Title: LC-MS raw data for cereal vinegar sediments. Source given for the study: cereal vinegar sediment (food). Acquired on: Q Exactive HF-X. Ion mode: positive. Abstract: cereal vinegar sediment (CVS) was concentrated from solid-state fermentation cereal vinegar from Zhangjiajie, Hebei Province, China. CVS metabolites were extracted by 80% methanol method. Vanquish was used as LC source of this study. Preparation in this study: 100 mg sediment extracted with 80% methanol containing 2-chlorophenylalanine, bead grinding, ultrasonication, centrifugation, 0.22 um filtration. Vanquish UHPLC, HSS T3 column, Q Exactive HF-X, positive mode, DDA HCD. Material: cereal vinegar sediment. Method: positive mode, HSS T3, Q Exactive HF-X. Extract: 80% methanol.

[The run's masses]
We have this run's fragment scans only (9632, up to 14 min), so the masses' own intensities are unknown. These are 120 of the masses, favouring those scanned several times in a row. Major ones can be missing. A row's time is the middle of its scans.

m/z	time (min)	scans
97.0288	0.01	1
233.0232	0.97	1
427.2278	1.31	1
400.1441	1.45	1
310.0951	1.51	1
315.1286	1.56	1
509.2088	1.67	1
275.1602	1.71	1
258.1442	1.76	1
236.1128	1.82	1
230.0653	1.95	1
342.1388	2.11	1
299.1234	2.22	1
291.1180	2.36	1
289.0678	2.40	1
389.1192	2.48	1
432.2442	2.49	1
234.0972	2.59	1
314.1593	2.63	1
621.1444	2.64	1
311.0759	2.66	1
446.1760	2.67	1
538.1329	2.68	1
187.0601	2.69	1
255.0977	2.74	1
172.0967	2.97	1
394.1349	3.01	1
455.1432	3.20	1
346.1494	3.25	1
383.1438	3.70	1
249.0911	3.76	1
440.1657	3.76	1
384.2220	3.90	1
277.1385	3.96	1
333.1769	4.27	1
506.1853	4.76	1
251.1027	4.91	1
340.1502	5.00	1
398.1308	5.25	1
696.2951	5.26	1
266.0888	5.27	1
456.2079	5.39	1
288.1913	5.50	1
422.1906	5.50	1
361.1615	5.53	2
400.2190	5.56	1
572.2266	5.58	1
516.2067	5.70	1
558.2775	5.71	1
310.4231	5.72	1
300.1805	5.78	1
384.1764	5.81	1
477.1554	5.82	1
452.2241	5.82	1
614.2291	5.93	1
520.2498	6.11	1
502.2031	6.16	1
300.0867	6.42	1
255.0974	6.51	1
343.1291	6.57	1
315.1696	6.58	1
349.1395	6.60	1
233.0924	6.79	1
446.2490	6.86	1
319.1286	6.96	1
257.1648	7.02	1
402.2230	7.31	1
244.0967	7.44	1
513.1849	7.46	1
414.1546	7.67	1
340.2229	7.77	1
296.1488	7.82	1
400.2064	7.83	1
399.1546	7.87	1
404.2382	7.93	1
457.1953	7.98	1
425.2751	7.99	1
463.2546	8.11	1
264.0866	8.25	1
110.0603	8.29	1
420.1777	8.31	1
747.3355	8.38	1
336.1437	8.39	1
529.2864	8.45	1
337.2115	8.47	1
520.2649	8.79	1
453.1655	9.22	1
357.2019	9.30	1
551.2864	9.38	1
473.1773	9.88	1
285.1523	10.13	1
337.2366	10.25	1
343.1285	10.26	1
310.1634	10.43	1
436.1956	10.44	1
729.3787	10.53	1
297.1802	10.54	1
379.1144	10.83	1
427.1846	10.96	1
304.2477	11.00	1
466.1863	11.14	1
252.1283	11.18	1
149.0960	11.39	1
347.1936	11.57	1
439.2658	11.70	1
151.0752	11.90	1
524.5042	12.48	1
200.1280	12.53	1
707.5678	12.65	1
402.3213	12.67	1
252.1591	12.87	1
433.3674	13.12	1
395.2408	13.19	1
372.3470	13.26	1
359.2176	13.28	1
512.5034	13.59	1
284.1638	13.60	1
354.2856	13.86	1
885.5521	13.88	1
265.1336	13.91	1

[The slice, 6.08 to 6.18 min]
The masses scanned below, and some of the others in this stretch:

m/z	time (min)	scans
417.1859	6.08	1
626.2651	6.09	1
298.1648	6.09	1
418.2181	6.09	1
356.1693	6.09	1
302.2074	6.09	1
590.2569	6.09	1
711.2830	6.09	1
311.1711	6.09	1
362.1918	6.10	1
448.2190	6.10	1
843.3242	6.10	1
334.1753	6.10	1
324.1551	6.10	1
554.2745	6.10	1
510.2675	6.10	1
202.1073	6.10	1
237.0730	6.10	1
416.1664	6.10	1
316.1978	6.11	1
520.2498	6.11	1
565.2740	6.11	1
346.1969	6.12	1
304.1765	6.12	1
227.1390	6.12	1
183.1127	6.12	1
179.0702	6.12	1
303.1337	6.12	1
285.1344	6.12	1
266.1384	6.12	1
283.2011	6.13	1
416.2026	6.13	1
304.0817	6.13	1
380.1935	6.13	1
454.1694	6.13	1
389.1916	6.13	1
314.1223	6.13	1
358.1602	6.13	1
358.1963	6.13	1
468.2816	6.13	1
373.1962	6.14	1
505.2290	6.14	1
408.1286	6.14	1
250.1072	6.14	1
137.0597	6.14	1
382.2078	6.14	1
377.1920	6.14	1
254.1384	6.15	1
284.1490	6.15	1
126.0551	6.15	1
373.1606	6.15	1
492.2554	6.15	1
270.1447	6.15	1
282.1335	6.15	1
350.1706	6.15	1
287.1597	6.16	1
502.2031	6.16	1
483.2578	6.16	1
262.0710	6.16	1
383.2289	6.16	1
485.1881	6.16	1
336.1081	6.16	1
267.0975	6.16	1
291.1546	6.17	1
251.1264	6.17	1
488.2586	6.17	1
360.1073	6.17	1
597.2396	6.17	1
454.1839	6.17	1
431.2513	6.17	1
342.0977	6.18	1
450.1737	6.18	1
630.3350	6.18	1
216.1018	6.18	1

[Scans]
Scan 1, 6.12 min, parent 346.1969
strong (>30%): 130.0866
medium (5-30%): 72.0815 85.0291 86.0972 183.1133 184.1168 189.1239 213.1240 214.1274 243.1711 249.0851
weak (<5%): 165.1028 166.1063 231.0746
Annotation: Fragments with one fitting formula: 130.0866 C6H12NO2+, 86.0972 C5H12N+, 85.0291 C4H5O2+, 72.0815 C4H10N+. Possible markers: 86.0972 (leucine or isoleucine immonium). Ranked ion formulas (unconfirmed): C15H28N3O6+, score 0.17. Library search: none.

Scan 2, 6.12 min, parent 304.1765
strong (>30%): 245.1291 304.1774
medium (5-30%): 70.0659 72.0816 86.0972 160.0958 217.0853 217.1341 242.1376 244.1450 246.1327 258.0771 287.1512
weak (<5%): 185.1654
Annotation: Tentative composition C15H22N5O2+. Confidence 0.52.
Annotated peaks:
- 70.0659 = C4H8N+
- 72.0816 = C4H10N+
- 86.0972 = C5H12N+
- 217.0853 = C11H11N3O2+•
- 217.1341 = C13H17N2O+
- 245.1291 = C14H17N2O2+
- 287.1512 = C15H19N4O2+
- 304.1774 = C15H22N5O2+ precursor

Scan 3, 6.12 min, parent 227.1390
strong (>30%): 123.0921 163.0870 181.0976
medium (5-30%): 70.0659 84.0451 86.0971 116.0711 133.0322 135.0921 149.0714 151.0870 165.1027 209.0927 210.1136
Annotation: Composition C11H19N2O3+; not identified further. Confidence 0.97.
Annotated peaks:
- 70.0659 = C4H8N+
- 84.0451 = C4H6NO+
- 86.0971 = C5H12N+
- 116.0711 = C5H10NO2+
- 123.0921 = C7H11N2+
- 135.0921 = C8H11N2+
- 149.0714 = C8H9N2O+
- 151.0870 = C8H11N2O+
- 163.0870 = C9H11N2O+
- 165.1027 = C9H13N2O+
- 181.0976 = C9H13N2O2+
- 210.1136 = C11H16NO3+

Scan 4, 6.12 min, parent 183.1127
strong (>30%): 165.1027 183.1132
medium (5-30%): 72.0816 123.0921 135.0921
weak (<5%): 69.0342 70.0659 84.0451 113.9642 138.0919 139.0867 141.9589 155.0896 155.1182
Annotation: Composition C9H15N2O2+; not identified further. Confidence 0.99.
Annotated peaks:
- 72.0816 = C4H10N+
- 84.0451 = C4H6NO+
- 123.0921 = C7H11N2+
- 135.0921 = C8H11N2+
- 138.0919 = C8H12NO+
- 139.0867 = C7H11N2O+
- 165.1027 = C9H13N2O+
- 183.1132 = C9H15N2O2+ precursor

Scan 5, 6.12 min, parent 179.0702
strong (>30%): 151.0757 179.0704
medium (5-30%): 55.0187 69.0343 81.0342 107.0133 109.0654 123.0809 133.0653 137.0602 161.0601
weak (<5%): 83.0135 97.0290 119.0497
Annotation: Composition C10H11O3+; not identified further. Confidence 0.99.
Annotated peaks:
- 55.0187 = C3H3O+
- 69.0343 = C4H5O+
- 81.0342 = C5H5O+
- 83.0135 = C4H3O2+
- 97.0290 = C5H5O2+
- 109.0654 = C7H9O+
- 119.0497 = C8H7O+
- 123.0809 = C8H11O+
- 133.0653 = C9H9O+
- 137.0602 = C8H9O2+
- 151.0757 = C9H11O2+
- 161.0601 = C10H9O2+
- 179.0704 = C10H11O3+ precursor

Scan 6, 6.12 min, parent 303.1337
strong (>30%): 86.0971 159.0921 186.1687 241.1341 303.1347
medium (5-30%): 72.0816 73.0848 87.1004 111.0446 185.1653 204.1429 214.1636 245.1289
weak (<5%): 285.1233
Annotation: Tentative composition C16H19N2O4+. Confidence 0.72.
Annotated peaks:
- 72.0816 = C4H10N+
- 86.0971 = C5H12N+
- 111.0446 = C6H7O2+
- 159.0921 = C10H11N2+
- 241.1341 = C15H17N2O+
- 245.1289 = C14H17N2O2+
- 303.1347 = C16H19N2O4+ precursor

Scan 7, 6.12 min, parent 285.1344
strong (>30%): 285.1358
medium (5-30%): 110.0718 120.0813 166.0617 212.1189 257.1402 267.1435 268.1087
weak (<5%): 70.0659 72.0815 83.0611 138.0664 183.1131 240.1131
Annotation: [M+H]+ of C15H16N4O2; a weak lead is CYCLO(-HIS-PHE), O=C1NC(Cc2cnc[nH]2)C(=O)NC1Cc1ccccc1 or something close to it. Confidence 0.63. Likely class: Carboxylic acids and derivatives.
Annotated peaks:
- 70.0659 = C4H8N+
- 72.0815 = C4H10N+
- 110.0718 = C5H8N3+
- 120.0813 = C8H10N+
- 138.0664 = C6H8N3O+
- 166.0617 = C7H8N3O2+
- 212.1189 = C13H14N3+
- 257.1402 = C14H17N4O+
- 268.1087 = C15H14N3O2+
- 285.1358 = C15H17N4O2+ precursor

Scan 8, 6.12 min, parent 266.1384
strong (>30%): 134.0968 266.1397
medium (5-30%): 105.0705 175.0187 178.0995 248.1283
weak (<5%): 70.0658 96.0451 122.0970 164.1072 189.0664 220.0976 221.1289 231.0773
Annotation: Composition C14H20NO4+; not identified further. Confidence 1.00.
Annotated peaks:
- 70.0658 = C4H8N+
- 96.0451 = C5H6NO+
- 105.0705 = C8H9+
- 122.0970 = C8H12N+
- 134.0968 = C9H12N+
- 164.1072 = C10H14NO+
- 178.0995 = C11H14O2+•
- 220.0976 = C12H14NO3+
- 248.1283 = C14H18NO3+
- 266.1397 = C14H20NO4+ precursor

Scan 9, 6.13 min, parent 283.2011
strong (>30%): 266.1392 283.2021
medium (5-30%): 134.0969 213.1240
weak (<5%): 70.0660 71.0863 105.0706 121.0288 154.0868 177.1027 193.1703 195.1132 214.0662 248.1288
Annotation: Fragments with one fitting formula: 154.0868 C8H12NO2+, 134.0969 C9H12N+, 105.0706 C8H9+, 71.0863 C5H11+. No formula scored well. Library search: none.

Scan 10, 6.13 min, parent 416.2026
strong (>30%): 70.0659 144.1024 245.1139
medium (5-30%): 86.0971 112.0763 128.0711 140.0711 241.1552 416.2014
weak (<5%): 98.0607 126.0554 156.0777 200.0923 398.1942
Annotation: C18H30N3O8+; most likely C18H29N3O8 as [M+H]+. No structure assigned. Confidence 0.99.
Annotated peaks:
- 70.0659 = C4H8N+
- 86.0971 = C5H12N+
- 98.0607 = C5H8NO+
- 112.0763 = C6H10NO+
- 126.0554 = C6H8NO2+
- 128.0711 = C6H10NO2+
- 140.0711 = C7H10NO2+
- 144.1024 = C7H14NO2+
- 156.0777 = C6H10N3O2+
- 241.1552 = C12H21N2O3+
- 245.1139 = C10H17N2O5+
- 398.1942 = C18H28N3O7+
- 416.2014 = C18H30N3O8+ precursor

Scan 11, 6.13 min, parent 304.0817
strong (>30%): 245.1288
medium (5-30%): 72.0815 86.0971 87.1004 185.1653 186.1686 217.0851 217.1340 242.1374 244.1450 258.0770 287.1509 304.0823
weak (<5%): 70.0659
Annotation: Fragments with one fitting formula: 86.0971 C5H12N+, 72.0815 C4H10N+. Possible markers: 86.0971 (leucine or isoleucine immonium). No formula scored well. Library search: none.

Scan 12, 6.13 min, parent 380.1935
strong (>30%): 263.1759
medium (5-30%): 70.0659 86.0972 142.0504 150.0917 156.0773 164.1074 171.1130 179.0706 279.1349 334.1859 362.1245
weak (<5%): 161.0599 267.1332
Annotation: Fragments with one fitting formula: 164.1074 C10H14NO+, 156.0773 C6H10N3O2+, 150.0917 C9H12NO+, 142.0504 C6H8NO3+, 86.0972 C5H12N+, 70.0659 C4H8N+. Possible markers: 70.0659 (proline immonium). Ranked ion formulas (unconfirmed): C17H26N5O5+, score 0.12. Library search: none.

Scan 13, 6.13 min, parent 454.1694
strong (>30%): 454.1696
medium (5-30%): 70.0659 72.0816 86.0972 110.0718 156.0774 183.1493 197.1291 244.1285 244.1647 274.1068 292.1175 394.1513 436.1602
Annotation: Neutral losses: H2O to 436.1602, C2H4O2 to 394.1513, C6H10O5 to 292.1175, C6H12O6 to 274.1068. Fragments with one fitting formula: 156.0774 C6H10N3O2+, 110.0718 C5H8N3+, 86.0972 C5H12N+, 72.0816 C4H10N+, 70.0659 C4H8N+. Possible markers: 110.0718 (histidine immonium), 86.0972 (leucine or isoleucine immonium), 70.0659 (proline immonium). Ranked ion formulas (unconfirmed): C20H25N5NaO6+, score 0.18. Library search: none.

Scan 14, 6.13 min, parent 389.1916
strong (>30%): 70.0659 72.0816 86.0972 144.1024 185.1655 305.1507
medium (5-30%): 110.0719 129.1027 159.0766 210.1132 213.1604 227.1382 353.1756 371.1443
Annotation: Neutral losses: C6H8O6 to 213.1604. Ranked ion formulas (unconfirmed): C17H29N2O8+, score 0.55. Under C17H29N2O8+: peaks explained: 305.1507 C16H21N2O4+, 213.1604 C11H21N2O2+, 210.1132 C11H16NO3+, 185.1655 C10H21N2O+, 159.0766 C6H11N2O3+, 144.1024 C7H14NO2+, 129.1027 C6H13N2O+, 86.0972 C5H12N+, 72.0816 C4H10N+, 70.0659 C4H8N+. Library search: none.

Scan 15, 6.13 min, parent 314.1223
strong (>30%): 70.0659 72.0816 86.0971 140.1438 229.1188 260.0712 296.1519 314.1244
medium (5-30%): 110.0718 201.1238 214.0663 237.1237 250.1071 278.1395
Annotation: Tentative composition C14H20NO7+. A better scan would help confirm this.

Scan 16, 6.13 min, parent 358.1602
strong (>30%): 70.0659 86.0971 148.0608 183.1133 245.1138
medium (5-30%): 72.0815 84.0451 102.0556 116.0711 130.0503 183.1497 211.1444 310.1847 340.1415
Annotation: Fragments with one fitting formula: 130.0503 C5H8NO3+, 116.0711 C5H10NO2+, 102.0556 C4H8NO2+, 86.0971 C5H12N+, 84.0451 C4H6NO+, 72.0815 C4H10N+, 70.0659 C4H8N+. Possible markers: 70.0659 (proline immonium). Ranked ion formulas (unconfirmed): C15H24N3O7+, score 0.47. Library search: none.

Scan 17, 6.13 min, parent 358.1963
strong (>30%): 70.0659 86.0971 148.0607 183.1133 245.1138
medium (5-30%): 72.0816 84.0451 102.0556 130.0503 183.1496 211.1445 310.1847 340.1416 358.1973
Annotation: [M+H]+ of C16H27N3O6; a weak lead is Ile-Pro-Glu, CCC(C)C(N)C(=O)N1CCCC1C(=O)NC(CCC(=O)O)C(=O)O or something close to it. Confidence 0.50.
Annotated peaks:
- 70.0659 = C4H8N+
- 72.0816 = C4H10N+
- 84.0451 = C4H6NO+
- 86.0971 = C5H12N+
- 102.0556 = C4H8NO2+
- 130.0503 = C5H8NO3+
- 148.0607 = C5H10NO4+
- 183.1133 = C9H15N2O2+
- 183.1496 = C10H19N2O+
- 211.1445 = C11H19N2O2+
- 245.1138 = C10H17N2O5+
- 358.1973 = C16H28N3O6+ precursor

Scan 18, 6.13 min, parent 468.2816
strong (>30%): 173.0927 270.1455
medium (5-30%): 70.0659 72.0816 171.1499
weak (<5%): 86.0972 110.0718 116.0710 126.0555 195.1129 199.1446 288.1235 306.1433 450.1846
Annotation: C22H38N5O6+; most likely C22H37N5O6 as [M+H]+. No structure assigned. Confidence 0.96. Likely class: Polypeptides.
Candidates for C22H37N5O6 [M+H]+, with the chance of each:
- CC(C)C(N)C(=O)NC(C(=O)N1CCCC1C(=O)N1CCCC1C(=O)NCC(=O)O)C(C)C (in silico) (0.20)
- other (0.80)
Annotated peaks:
- 70.0659 = C4H8N+
- 72.0816 = C4H10N+
- 86.0972 = C5H12N+
- 110.0718 = C5H8N3+
- 116.0710 = C5H10NO2+
- 171.1499 = C9H19N2O+
- 173.0927 = C7H13N2O3+
- 195.1129 = C10H15N2O2+
- 199.1446 = C10H19N2O2+
- 270.1455 = C12H20N3O4+

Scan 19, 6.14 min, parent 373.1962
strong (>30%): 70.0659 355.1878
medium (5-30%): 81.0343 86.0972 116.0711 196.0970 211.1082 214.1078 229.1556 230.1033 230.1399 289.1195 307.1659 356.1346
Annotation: C17H29N2O7+; most likely C17H28N2O7 as [M+H]+. No structure assigned. Confidence 0.85.
Annotated peaks:
- 70.0659 = C4H8N+
- 81.0343 = C5H5O+
- 86.0972 = C5H12N+
- 116.0711 = C5H10NO2+
- 196.0970 = C10H14NO3+
- 211.1082 = C10H15N2O3+
- 214.1078 = C10H16NO4+
- 229.1556 = C11H21N2O3+
- 230.1033 = C10H16NO5+
- 230.1399 = C11H20NO4+
- 289.1195 = C15H17N2O4+
- 307.1659 = C16H23N2O4+
- 355.1878 = C17H27N2O6+

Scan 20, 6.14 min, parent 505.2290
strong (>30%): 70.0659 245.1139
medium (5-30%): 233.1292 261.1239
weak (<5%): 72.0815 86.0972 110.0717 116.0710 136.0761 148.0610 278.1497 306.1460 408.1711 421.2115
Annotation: C24H33N4O8+; most likely C24H32N4O8 as [M+H]+. No structure assigned. Confidence 0.99. Likely class: Polypeptides.
Candidates for C24H32N4O8 [M+H]+, with the chance of each:
- O=C(O)CCC(NC(=O)C1CCCN1C(=O)C(Cc1ccc(O)cc1)NC(=O)C1CCCN1)C(=O)O (in silico) (0.16)
- other (0.84)
Annotated peaks:
- 70.0659 = C4H8N+
- 86.0972 = C5H12N+
- 136.0761 = C8H10NO+
- 233.1292 = C13H17N2O2+
- 245.1139 = C10H17N2O5+
- 261.1239 = C14H17N2O3+

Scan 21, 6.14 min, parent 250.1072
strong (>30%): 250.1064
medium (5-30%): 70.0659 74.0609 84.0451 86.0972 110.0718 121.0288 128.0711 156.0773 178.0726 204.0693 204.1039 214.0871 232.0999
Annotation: C13H16NO4+; most likely C13H15NO4 as [M+H]+. No structure assigned.

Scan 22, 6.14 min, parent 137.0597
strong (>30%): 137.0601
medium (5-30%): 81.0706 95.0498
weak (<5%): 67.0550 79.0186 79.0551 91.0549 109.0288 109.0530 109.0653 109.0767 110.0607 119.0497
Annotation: Composition C8H9O2+; not identified further. Confidence 1.00.
Annotated peaks:
- 79.0551 = C6H7+
- 81.0706 = C6H9+
- 91.0549 = C7H7+
- 95.0498 = C6H7O+
- 109.0288 = C6H5O2+
- 109.0653 = C7H9O+
- 119.0497 = C8H7O+
- 137.0601 = C8H9O2+ precursor

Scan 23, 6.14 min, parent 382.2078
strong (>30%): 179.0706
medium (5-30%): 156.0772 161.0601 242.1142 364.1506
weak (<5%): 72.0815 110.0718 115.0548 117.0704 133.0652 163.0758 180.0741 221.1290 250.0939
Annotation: C17H28N5O5+; most likely C17H27N5O5 as [M+H]+. No structure assigned. A better scan would help confirm this. Confidence 0.82.
Annotated peaks:
- 110.0718 = C5H8N3+
- 156.0772 = C6H10N3O2+
- 161.0601 = C10H9O2+
- 179.0706 = C10H11O3+
- 242.1142 = C10H16N3O4+
- 250.0939 = C10H12N5O3+

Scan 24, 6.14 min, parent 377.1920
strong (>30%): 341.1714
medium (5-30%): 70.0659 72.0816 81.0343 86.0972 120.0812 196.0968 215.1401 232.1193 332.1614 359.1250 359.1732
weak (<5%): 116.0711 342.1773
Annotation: Tentative composition C16H29N2O8+. Another ion of the same compound would help confirm this. Confidence 0.52.
Annotated peaks:
- 70.0659 = C4H8N+
- 72.0816 = C4H10N+
- 81.0343 = C5H5O+
- 86.0972 = C5H12N+
- 116.0711 = C5H10NO2+
- 120.0812 = C8H10N+
- 196.0968 = C10H14NO3+
- 215.1401 = C10H19N2O3+
- 232.1193 = C10H18NO5+
- 341.1714 = C16H25N2O6+

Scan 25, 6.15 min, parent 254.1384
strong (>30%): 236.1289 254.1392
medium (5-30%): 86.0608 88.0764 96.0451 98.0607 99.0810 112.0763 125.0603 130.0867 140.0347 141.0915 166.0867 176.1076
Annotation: C13H20NO4+; most likely C13H19NO4 as [M+H]+. No structure assigned. Confidence 0.94.
Annotated peaks:
- 86.0608 = C4H8NO+
- 88.0764 = C4H10NO+
- 96.0451 = C5H6NO+
- 98.0607 = C5H8NO+
- 99.0810 = C6H11O+
- 112.0763 = C6H10NO+
- 125.0603 = C7H9O2+
- 130.0867 = C6H12NO2+
- 140.0347 = C6H6NO3+
- 141.0915 = C8H13O2+
- 166.0867 = C9H12NO2+
- 176.1076 = C11H14NO+
- 236.1289 = C13H18NO3+
- 254.1392 = C13H20NO4+ precursor

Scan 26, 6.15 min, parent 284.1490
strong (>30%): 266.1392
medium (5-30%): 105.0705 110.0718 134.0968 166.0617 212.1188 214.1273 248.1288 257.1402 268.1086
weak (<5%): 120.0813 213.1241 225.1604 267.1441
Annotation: C14H22NO5+; most likely C14H21NO5 as [M+H]+. No structure assigned. Confidence 0.94.
Annotated peaks:
- 105.0705 = C8H9+
- 134.0968 = C9H12N+
- 248.1288 = C14H18NO3+
- 257.1402 = C13H21O5+
- 266.1392 = C14H20NO4+

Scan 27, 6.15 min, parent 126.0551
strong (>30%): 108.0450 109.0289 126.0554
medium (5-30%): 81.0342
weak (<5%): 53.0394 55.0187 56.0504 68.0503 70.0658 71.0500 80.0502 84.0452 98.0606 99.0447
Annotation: Composition C6H8NO2+; not identified further. Confidence 0.99.
Annotated peaks:
- 53.0394 = C4H5+
- 80.0502 = C5H6N+
- 81.0342 = C5H5O+
- 108.0450 = C6H6NO+
- 109.0289 = C6H5O2+
- 126.0554 = C6H8NO2+ precursor

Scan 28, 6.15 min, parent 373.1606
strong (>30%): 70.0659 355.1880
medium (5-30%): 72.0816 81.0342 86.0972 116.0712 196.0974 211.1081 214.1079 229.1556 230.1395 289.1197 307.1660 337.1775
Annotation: Tentative composition C16H25N2O8+. Another ion of the same compound would help confirm this. Confidence 0.61.
Annotated peaks:
- 70.0659 = C4H8N+
- 72.0816 = C4H10N+
- 81.0342 = C5H5O+
- 86.0972 = C5H12N+
- 116.0712 = C5H10NO2+
- 196.0974 = C10H14NO3+
- 211.1081 = C10H15N2O3+
- 214.1079 = C10H16NO4+
- 229.1556 = C11H21N2O3+
- 230.1395 = C11H20NO4+
- 289.1197 = C15H17N2O4+

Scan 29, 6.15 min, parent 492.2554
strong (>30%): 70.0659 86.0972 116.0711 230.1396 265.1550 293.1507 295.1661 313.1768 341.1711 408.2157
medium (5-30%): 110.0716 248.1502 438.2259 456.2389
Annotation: C21H38N3O10+; most likely C21H37N3O10 as [M+H]+. No structure assigned. A better scan would help confirm this. Confidence 0.75.
Candidates for C21H37N3O10 [M+H]+, with the chance of each:
- CC(C)CC(NCC(=O)C(O)C(O)C(O)CO)C(=O)NC(C(=O)N1CCCC1C(=O)O)C(C)O (in silico) (0.07)
- CCC(C)C(NCC(=O)C(O)C(O)C(O)CO)C(=O)NC(C(=O)N1CCCC1C(=O)O)C(C)O (in silico) (0.03)
- other (0.90)
Annotated peaks:
- 70.0659 = C4H8N+
- 86.0972 = C5H12N+
- 110.0716 = C5H8N3+
- 116.0711 = C5H10NO2+
- 230.1396 = C11H20NO4+
- 248.1502 = C11H22NO5+
- 265.1550 = C14H21N2O3+
- 295.1661 = C15H23N2O4+
- 313.1768 = C15H25N2O5+
- 408.2157 = C20H30N3O6+
- 438.2259 = C21H32N3O7+

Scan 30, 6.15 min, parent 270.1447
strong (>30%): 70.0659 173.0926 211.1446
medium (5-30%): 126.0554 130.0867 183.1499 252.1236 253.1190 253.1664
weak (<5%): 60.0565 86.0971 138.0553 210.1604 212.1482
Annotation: Composition C12H20N3O4+; not identified further. Confidence 1.00.
Annotated peaks:
- 70.0659 = C4H8N+
- 126.0554 = C6H8NO2+
- 130.0867 = C6H12NO2+
- 138.0553 = C7H8NO2+
- 173.0926 = C7H13N2O3+
- 183.1499 = C10H19N2O+
- 211.1446 = C11H19N2O2+
- 253.1190 = C12H17N2O4+

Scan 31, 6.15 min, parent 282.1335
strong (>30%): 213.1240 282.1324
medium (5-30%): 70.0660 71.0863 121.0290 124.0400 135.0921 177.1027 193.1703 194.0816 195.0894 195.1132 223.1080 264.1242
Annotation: Neutral losses: H2O to 264.1242. Fragments with one fitting formula: 135.0921 C8H11N2+, 124.0400 C6H6NO2+, 71.0863 C5H11+, 70.0660 C4H8N+. No formula scored well. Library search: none.

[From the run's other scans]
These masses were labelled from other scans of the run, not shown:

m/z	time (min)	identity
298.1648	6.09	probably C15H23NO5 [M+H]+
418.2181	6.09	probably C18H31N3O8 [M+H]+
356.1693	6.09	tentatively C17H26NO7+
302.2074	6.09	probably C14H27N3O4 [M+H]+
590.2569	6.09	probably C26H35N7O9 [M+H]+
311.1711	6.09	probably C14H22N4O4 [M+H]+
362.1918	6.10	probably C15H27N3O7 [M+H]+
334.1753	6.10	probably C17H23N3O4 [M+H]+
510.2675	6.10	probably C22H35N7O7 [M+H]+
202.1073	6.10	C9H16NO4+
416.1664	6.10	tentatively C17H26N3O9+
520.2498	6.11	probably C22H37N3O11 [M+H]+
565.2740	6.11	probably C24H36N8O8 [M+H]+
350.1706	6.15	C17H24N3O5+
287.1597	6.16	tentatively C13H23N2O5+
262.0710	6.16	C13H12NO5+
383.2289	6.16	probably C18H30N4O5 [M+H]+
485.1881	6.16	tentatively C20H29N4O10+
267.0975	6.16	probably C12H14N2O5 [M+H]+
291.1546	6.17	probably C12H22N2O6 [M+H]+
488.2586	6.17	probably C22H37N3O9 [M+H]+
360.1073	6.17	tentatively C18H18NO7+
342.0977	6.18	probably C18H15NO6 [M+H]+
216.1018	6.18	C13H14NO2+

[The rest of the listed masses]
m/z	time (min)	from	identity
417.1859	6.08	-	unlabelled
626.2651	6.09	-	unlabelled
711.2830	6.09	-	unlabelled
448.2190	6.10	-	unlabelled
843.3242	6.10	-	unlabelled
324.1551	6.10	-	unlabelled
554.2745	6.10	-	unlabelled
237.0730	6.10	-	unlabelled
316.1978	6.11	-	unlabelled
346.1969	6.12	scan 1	unlabelled
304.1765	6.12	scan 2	tentatively C15H22N5O2+
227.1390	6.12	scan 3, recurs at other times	C11H19N2O3+ (perhaps background, or a peak's tail)
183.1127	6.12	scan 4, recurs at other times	C9H15N2O2+ (perhaps background, or a peak's tail)
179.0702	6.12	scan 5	C10H11O3+
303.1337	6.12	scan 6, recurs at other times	tentatively C16H19N2O4+ (perhaps background, or a peak's tail)
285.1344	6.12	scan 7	tentatively CYCLO(-HIS-PHE) or an isomer, C15H16N4O2 [M+H]+
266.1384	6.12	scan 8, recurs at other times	C14H20NO4+ (perhaps background, or a peak's tail)
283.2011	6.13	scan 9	unlabelled
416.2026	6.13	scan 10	probably C18H29N3O8 [M+H]+
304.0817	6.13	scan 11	unlabelled
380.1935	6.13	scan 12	unlabelled
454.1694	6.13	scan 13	unlabelled
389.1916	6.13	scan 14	unlabelled
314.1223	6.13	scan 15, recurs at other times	tentatively C14H20NO7+ (perhaps background, or a peak's tail)
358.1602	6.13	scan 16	unlabelled
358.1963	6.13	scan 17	tentatively Ile-Pro-Glu or an isomer, C16H27N3O6 [M+H]+
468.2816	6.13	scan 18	probably C22H37N5O6 [M+H]+
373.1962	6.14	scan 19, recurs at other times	probably C17H28N2O7 [M+H]+ (perhaps background, or a peak's tail)
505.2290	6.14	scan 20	probably C24H32N4O8 [M+H]+
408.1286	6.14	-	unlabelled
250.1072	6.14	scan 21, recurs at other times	probably C13H15NO4 [M+H]+ (perhaps background, or a peak's tail)
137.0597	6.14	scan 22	C8H9O2+
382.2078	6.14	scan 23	probably C17H27N5O5 [M+H]+
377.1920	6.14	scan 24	tentatively C16H29N2O8+
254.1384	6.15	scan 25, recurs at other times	probably C13H19NO4 [M+H]+ (perhaps background, or a peak's tail)
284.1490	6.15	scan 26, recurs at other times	probably C14H21NO5 [M+H]+ (perhaps background, or a peak's tail)
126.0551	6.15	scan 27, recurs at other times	C6H8NO2+ (perhaps background, or a peak's tail)
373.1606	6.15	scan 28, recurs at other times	tentatively C16H25N2O8+ (perhaps background, or a peak's tail)
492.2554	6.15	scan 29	probably C21H37N3O10 [M+H]+
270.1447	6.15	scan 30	C12H20N3O4+
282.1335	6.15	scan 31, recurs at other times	unlabelled (perhaps background, or a peak's tail)
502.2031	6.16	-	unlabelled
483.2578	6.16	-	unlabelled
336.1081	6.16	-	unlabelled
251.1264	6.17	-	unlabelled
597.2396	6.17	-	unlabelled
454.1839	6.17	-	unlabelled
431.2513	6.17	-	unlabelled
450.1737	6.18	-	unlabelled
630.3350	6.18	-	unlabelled